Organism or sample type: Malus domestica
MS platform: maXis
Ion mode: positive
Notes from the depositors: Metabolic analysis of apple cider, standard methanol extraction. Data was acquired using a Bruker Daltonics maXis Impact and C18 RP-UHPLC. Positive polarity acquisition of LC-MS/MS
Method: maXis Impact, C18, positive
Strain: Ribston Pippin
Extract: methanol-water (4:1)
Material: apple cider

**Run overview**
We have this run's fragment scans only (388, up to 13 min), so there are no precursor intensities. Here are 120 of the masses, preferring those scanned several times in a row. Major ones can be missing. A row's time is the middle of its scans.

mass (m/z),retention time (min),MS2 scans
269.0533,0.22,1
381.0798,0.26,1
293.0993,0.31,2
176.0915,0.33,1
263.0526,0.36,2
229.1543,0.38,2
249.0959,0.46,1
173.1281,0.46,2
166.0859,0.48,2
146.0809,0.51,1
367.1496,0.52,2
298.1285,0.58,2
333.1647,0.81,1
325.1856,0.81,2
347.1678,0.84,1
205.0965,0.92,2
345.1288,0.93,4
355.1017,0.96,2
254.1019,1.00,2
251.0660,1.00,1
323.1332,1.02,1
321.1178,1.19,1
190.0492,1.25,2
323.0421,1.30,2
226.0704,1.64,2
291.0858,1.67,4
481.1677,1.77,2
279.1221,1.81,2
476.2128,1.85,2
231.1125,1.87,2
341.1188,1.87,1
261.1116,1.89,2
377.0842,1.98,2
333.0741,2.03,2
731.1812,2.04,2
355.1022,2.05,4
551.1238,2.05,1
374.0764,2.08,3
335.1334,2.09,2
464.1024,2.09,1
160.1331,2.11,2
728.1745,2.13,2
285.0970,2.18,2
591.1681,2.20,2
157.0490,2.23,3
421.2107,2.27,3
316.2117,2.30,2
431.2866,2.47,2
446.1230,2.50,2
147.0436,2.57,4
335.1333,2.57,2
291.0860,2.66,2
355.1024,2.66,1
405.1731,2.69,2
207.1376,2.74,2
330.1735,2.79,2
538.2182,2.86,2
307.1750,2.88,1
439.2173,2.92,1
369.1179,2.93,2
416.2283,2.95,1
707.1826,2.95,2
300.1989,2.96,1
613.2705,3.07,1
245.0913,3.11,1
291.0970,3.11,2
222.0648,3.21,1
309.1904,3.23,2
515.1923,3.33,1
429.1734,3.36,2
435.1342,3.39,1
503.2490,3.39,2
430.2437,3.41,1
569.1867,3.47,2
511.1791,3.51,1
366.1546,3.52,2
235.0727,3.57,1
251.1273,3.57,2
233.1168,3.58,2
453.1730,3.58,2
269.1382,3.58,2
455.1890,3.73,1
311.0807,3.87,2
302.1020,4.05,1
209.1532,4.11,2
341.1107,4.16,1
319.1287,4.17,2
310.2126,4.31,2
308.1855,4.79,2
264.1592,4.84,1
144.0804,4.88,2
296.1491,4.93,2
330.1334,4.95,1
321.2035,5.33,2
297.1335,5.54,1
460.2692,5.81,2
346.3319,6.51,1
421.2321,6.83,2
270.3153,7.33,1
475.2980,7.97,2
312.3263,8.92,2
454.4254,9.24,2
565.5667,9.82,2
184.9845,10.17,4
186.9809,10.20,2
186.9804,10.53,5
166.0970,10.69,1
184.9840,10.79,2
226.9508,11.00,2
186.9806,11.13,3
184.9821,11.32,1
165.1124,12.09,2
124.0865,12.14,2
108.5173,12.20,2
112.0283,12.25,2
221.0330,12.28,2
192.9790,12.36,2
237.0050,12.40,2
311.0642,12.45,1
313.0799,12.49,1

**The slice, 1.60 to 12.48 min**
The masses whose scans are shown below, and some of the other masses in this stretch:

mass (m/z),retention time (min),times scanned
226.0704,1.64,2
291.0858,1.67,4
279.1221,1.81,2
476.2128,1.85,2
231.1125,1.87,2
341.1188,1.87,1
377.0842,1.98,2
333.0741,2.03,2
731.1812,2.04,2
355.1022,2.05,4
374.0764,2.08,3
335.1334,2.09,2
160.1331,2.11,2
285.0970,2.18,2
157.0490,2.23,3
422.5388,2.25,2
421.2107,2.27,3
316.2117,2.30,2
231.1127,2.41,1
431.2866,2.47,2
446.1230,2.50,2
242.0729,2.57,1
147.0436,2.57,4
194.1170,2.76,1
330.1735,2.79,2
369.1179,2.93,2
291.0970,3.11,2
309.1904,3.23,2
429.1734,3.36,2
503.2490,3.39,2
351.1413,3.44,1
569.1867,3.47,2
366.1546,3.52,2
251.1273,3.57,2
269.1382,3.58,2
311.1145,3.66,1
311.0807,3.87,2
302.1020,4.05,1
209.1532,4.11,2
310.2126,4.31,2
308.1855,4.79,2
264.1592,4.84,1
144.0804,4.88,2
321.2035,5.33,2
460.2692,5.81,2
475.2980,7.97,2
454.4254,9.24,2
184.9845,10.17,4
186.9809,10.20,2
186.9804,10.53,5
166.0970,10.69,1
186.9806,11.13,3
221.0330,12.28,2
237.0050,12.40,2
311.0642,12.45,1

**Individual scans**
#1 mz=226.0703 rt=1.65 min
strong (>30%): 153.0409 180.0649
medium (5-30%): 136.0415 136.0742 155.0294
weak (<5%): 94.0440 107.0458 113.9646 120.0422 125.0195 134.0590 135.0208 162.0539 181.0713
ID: Mass differences fit CH2O2 to 180.0649. Ranked ion formulas (unconfirmed): C10H12NO5+, score 0.96. If right, neutral C10H11NO5, [M+H]+.

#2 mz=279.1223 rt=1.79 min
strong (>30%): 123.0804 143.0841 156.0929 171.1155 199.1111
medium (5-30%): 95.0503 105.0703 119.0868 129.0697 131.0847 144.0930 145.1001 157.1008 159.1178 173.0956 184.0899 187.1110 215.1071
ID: C15H19O5+; most likely C15H18O5 as [M+H]+. No structure assigned. Estimated probability 0.90.
Fragment ions: m/z 215.1071 C14H15O2+ (CH2O2 + H2O lost); m/z 199.1111 C14H15O+ (CH4O4 lost); m/z 187.1110 C13H15O+ (C2H4O4 lost); m/z 173.0956 C12H13O+; m/z 171.1155 C13H15+; m/z 157.1008 C12H13+; m/z 156.0929 C12H12+•; m/z 145.1001 C11H13+; m/z 144.0930 C11H12+•; m/z 131.0847 C10H11+; m/z 129.0697 C10H9+; m/z 123.0804 C8H11O+; m/z 105.0703 C8H9+

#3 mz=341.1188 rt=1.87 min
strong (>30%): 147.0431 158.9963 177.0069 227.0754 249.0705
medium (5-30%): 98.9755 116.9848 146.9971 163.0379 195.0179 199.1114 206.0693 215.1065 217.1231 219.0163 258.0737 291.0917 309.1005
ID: Likely calcium adduct ion: CaC17H21N2O3+. Estimated probability 0.57.

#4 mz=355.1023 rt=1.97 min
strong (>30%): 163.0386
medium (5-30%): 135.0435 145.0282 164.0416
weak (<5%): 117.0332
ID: [M+H]+, C16H18O9, O=C(C=Cc1ccc(O)c(O)c1)OC1CC(O)(C(=O)O)CC(O)C1O, Chlorogenic Acid [level 2] The isomer Cryptochlorogenic acid (O=C(C=Cc1ccc(O)c(O)c1)OC1C(O)CC(O)(C(=O)O)CC1O) fits about as well. Belongs to Organic oxygen compounds > Organooxygen compounds.
Fragment ions: m/z 163.0386 C9H7O3+; m/z 145.0282 C9H5O2+; m/z 135.0435 C8H7O2+; m/z 117.0332 C8H5O+

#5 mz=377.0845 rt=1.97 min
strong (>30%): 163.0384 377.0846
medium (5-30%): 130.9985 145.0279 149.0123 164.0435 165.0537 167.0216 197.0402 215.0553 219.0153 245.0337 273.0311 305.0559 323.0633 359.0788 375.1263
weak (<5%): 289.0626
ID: Appears at about the same time as scan 4, and the two masses fit one molecule, C16H18O9, as [M+H]+ there and [M+Na]+ here. [M+Na]+ of C16H18O9; best candidate, uncertain: Chlorogenic Acid, O=C(C=Cc1ccc(O)c(O)c1)OC1CC(O)(C(=O)O)CC(O)C1O. Estimated probability 0.67.
Fragment ions: m/z 377.0846 C16H18NaO9+ precursor; m/z 215.0553 C9H11O6+; m/z 165.0537 C9H9O3+; m/z 163.0384 C9H7O3+; m/z 145.0279 C9H5O2+
Ranked candidates for C16H18O9 [M+Na]+: Chlorogenic Acid, O=C(C=Cc1ccc(O)c(O)c1)OC1CC(O)(C(=O)O)CC(O)C1O (67%); Cryptochlorogenic acid, O=C(C=Cc1ccc(O)c(O)c1)OC1C(O)CC(O)(C(=O)O)CC1O (15%); 1-Caffeoylquinic acid, O=C(C=Cc1ccc(O)c(O)c1)OC1(C(=O)O)CC(O)C(O)C(O)C1 (3%); not listed (15%)

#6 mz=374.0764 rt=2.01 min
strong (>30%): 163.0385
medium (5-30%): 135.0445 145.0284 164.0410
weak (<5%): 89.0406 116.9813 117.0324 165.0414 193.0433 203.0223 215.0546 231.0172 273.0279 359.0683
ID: Unassigned.

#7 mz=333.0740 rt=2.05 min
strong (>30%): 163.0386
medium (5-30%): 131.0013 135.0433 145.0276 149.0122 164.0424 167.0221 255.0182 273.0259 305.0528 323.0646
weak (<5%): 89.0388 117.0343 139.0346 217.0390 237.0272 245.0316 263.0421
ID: Likely calcium adduct ion: CaC8H22N2O7Cl+. Estimated probability 0.52.

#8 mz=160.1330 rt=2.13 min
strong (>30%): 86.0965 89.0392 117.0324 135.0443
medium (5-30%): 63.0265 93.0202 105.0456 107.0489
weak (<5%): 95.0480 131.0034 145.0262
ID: Tentative composition C8H18NO2+. Much of the strong signal is not assigned to this ion.

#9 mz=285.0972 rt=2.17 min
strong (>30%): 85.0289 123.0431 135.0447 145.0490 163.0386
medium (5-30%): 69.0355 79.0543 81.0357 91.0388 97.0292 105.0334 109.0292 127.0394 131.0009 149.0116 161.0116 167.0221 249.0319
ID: [M+H]+ of C13H16O7; probably Benzoyl-beta-D-glucoside, O=C(OC1OC(CO)C(O)C(O)C1O)c1ccccc1 or a near isomer. Estimated probability 0.74. Class: Organooxygen compounds.
Fragment ions: m/z 163.0386 C9H7O3+; m/z 145.0490 C6H9O4+; m/z 135.0447 C8H7O2+; m/z 127.0394 C6H7O3+; m/z 123.0431 C7H7O2+; m/z 105.0334 C7H5O+; m/z 91.0388 C3H7O3+; m/z 85.0289 C4H5O2+; m/z 79.0543 C6H7+

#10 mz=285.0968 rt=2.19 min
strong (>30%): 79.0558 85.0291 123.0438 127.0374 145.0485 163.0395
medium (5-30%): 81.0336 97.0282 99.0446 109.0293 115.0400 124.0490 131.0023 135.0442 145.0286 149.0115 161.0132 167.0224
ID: Tentative composition C13H17O7+. This ion alone may not settle the call. Estimated probability 0.86.
Fragment ions: m/z 163.0395 C9H7O3+; m/z 145.0485 C6H9O4+; m/z 145.0286 C9H5O2+; m/z 135.0442 C8H7O2+; m/z 123.0438 C7H7O2+; m/z 99.0446 C5H7O2+; m/z 97.0282 C5H5O2+; m/z 85.0291 C4H5O2+; m/z 81.0336 C5H5O+

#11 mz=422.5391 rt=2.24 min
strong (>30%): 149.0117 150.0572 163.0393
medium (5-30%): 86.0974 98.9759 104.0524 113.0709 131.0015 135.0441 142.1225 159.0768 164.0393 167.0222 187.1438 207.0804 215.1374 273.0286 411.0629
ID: Small ions: 142.1225 C8H16NO+, 113.0709 C5H9N2O+.

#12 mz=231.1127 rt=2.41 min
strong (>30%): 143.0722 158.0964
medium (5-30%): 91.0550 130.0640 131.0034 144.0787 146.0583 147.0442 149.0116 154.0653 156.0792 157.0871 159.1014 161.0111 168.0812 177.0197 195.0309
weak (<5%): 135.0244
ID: Likely Tetrahydroharman-3-carboxylic acid, CC1NC(C(=O)O)Cc2c1[nH]c1ccccc21 (C13H14N2O2, [M+H]+). A better scan would help confirm this. Estimated probability 0.80.
Fragment ions: m/z 168.0812 C12H10N+ (CH5NO2 lost); m/z 158.0964 C11H12N+ (C2H3NO2 lost); m/z 154.0653 C11H8N+ (C2H7NO2 lost); m/z 147.0442 C9H7O2+ (C4H8N2 lost); m/z 143.0722 C10H9N+•; m/z 130.0640 C9H8N+ indolylmethyl (quinolinium)
Ranked candidates for C13H14N2O2 [M+H]+: Tetrahydroharman-3-carboxylic acid, CC1NC(C(=O)O)Cc2c1[nH]c1ccccc21 (80%); not listed (20%)

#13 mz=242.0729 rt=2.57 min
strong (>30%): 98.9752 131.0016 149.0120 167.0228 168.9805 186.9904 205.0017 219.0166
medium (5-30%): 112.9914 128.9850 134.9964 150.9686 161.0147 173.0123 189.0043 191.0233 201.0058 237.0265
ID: Likely calcium adduct ion: CaC6H20NO4S+. Estimated probability 0.53.

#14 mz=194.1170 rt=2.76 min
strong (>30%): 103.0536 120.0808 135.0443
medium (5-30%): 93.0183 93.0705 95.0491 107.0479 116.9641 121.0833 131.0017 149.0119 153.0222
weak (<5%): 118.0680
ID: [M+H]+ of C11H15NO2; best candidate, uncertain: Ethyl L-phenylalanate, CCOC(=O)C(N)Cc1ccccc1. Estimated probability 0.62.
Fragment ions: m/z 135.0443 C8H7O2+ (C3H9N lost); m/z 120.0808 C8H10N+ (C3H6O2 lost); m/z 103.0536 C8H7+ (C3H9NO2 lost); m/z 95.0491 C6H7O+ (C5H9NO lost); m/z 93.0705 C7H9+
Ranked candidates for C11H15NO2 [M+H]+: Ethyl L-phenylalanate, CCOC(=O)C(N)Cc1ccccc1 (62%); not listed (38%)

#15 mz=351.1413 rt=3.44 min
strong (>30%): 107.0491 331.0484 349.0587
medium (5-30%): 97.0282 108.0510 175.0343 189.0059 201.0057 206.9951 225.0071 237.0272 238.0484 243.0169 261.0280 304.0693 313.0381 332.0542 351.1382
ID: Small ions: 107.0491 C7H7O+, 97.0282 C5H5O2+.

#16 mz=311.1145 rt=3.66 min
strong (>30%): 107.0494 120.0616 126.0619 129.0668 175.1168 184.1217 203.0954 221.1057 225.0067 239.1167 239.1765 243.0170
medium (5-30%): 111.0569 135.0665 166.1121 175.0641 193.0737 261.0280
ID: Small ions: 107.0494 C7H7O+.

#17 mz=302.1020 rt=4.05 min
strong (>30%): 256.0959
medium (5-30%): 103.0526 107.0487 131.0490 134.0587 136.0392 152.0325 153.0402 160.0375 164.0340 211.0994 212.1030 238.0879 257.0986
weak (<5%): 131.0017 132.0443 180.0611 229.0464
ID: Tentative composition C16H16NO5+. A better scan would help confirm this. Estimated probability 0.74.
Fragment ions: m/z 256.0959 C15H14NO3+ (CH2O2 lost); m/z 164.0340 C8H6NO3+; m/z 136.0392 C7H6NO2+; m/z 134.0587 C8H8NO+; m/z 132.0443 C8H6NO+; m/z 131.0490 C9H7O+; m/z 107.0487 C7H7O+

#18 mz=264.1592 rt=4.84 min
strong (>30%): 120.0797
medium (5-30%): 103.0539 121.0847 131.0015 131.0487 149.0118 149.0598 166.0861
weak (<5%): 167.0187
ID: [M+H]+ of C15H21NO3; a weak lead is 2-(4-methylpentanoylamino)-3-phenylpropanoic acid, CC(C)CCC(=O)NC(Cc1ccccc1)C(=O)O or something close to it. Estimated probability 0.52. Class: Carboxylic acids and derivatives.
Fragment ions: m/z 166.0861 C9H12NO2+ (C6H10O lost); m/z 149.0598 C9H9O2+; m/z 131.0487 C9H7O+; m/z 120.0797 C8H10N+; m/z 103.0539 C8H7+

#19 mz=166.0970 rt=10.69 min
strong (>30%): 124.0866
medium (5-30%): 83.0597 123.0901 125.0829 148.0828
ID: C8H12N3O+; most likely C8H11N3O as [M+H]+. No structure assigned. A better scan would help confirm this. Estimated probability 0.80.
Fragment ions: m/z 124.0866 C6H10N3+ (C2H2O lost); m/z 83.0597 C4H7N2+ (C4H5NO lost)
Ranked candidates for C8H11N3O [M+H]+: N-(2,5-dimethylpyrimidin-4-yl)acetamide, CC(=O)Nc1nc(C)ncc1C (in silico) (7%); CC(=O)Nc1cnc(C)nc1C (in silico) (3%); CC(=O)Nc1nc(C)cnc1C (in silico) (3%); not listed (87%)

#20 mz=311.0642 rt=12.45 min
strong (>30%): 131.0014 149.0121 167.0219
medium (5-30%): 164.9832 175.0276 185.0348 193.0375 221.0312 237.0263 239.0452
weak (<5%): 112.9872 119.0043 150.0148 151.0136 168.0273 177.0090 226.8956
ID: Reads as metal adduct ion. Estimated probability 0.52.

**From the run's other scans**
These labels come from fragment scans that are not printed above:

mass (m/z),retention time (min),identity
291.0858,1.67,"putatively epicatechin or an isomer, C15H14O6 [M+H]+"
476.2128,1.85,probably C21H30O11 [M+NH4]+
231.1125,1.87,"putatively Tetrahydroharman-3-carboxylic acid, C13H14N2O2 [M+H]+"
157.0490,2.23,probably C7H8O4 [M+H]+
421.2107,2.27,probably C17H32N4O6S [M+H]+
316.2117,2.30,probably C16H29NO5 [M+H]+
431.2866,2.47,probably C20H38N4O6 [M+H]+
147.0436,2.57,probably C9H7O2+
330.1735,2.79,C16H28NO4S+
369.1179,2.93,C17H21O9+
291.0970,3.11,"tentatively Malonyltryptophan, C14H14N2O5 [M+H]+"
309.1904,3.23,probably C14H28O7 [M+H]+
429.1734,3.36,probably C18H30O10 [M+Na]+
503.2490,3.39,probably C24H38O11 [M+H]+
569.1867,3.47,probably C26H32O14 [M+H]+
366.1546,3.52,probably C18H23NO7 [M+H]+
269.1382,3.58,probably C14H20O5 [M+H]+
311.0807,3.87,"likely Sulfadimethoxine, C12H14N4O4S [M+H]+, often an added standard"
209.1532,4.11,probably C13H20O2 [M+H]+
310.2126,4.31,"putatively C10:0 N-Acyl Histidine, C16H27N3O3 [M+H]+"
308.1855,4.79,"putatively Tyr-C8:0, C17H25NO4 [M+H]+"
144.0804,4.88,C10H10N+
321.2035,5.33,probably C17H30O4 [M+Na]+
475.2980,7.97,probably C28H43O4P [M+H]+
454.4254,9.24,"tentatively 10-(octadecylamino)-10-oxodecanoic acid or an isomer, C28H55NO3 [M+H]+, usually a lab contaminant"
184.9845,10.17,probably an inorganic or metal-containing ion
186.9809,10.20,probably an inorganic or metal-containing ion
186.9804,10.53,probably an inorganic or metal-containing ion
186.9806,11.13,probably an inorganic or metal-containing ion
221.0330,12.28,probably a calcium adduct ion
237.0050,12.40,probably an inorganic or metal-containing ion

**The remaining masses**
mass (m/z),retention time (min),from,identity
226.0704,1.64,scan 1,unknown
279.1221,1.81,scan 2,probably C15H18O5 [M+H]+
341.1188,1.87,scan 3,probably a calcium adduct ion
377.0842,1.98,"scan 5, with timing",probably [M+Na]+ of the molecule that gives 355.1022 (putatively Chlorogenic Acid or an isomer)
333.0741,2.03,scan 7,probably a calcium adduct ion
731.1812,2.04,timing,probably [2M+Na]+ of the molecule that gives 355.1022 (putatively Chlorogenic Acid or an isomer)
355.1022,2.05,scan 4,"putatively Chlorogenic Acid or an isomer, C16H18O9 [M+H]+"
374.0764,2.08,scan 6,unknown
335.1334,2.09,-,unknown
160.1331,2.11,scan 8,tentatively C8H18NO2+ (the spectrum may be mixed)
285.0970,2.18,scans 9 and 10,"likely Benzoyl-beta-D-glucoside or an isomer, C13H16O7 [M+H]+"
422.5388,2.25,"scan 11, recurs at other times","unknown (perhaps background, or a peak's tail)"
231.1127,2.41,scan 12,"likely Tetrahydroharman-3-carboxylic acid, C13H14N2O2 [M+H]+"
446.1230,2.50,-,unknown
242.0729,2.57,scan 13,probably a calcium adduct ion
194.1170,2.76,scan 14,"tentatively Ethyl L-phenylalanate, C11H15NO2 [M+H]+"
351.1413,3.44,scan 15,unknown
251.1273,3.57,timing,probably [M+H-H2O]+ of the molecule that gives 269.1382 (C14H20O5)
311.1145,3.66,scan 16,unknown
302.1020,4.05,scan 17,tentatively C16H16NO5+
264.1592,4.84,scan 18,"tentatively 2-(4-methylpentanoylamino)-3-phenylpropanoic acid or an isomer, C15H21NO3 [M+H]+"
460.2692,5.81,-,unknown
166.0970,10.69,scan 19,probably C8H11N3O [M+H]+
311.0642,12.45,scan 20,probably a metal adduct ion

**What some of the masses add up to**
- At 2.05 min, 3 masses probably come from one molecule, putatively Chlorogenic Acid or an isomer (C16H18O9): 355.1022 [M+H]+, 377.0842 [M+Na]+ and 731.1812 [2M+Na]+.
- At 3.58 min, 2 masses probably come from one molecule, C14H20O5: 269.1382 [M+H]+ and 251.1273 [M+H-H2O]+.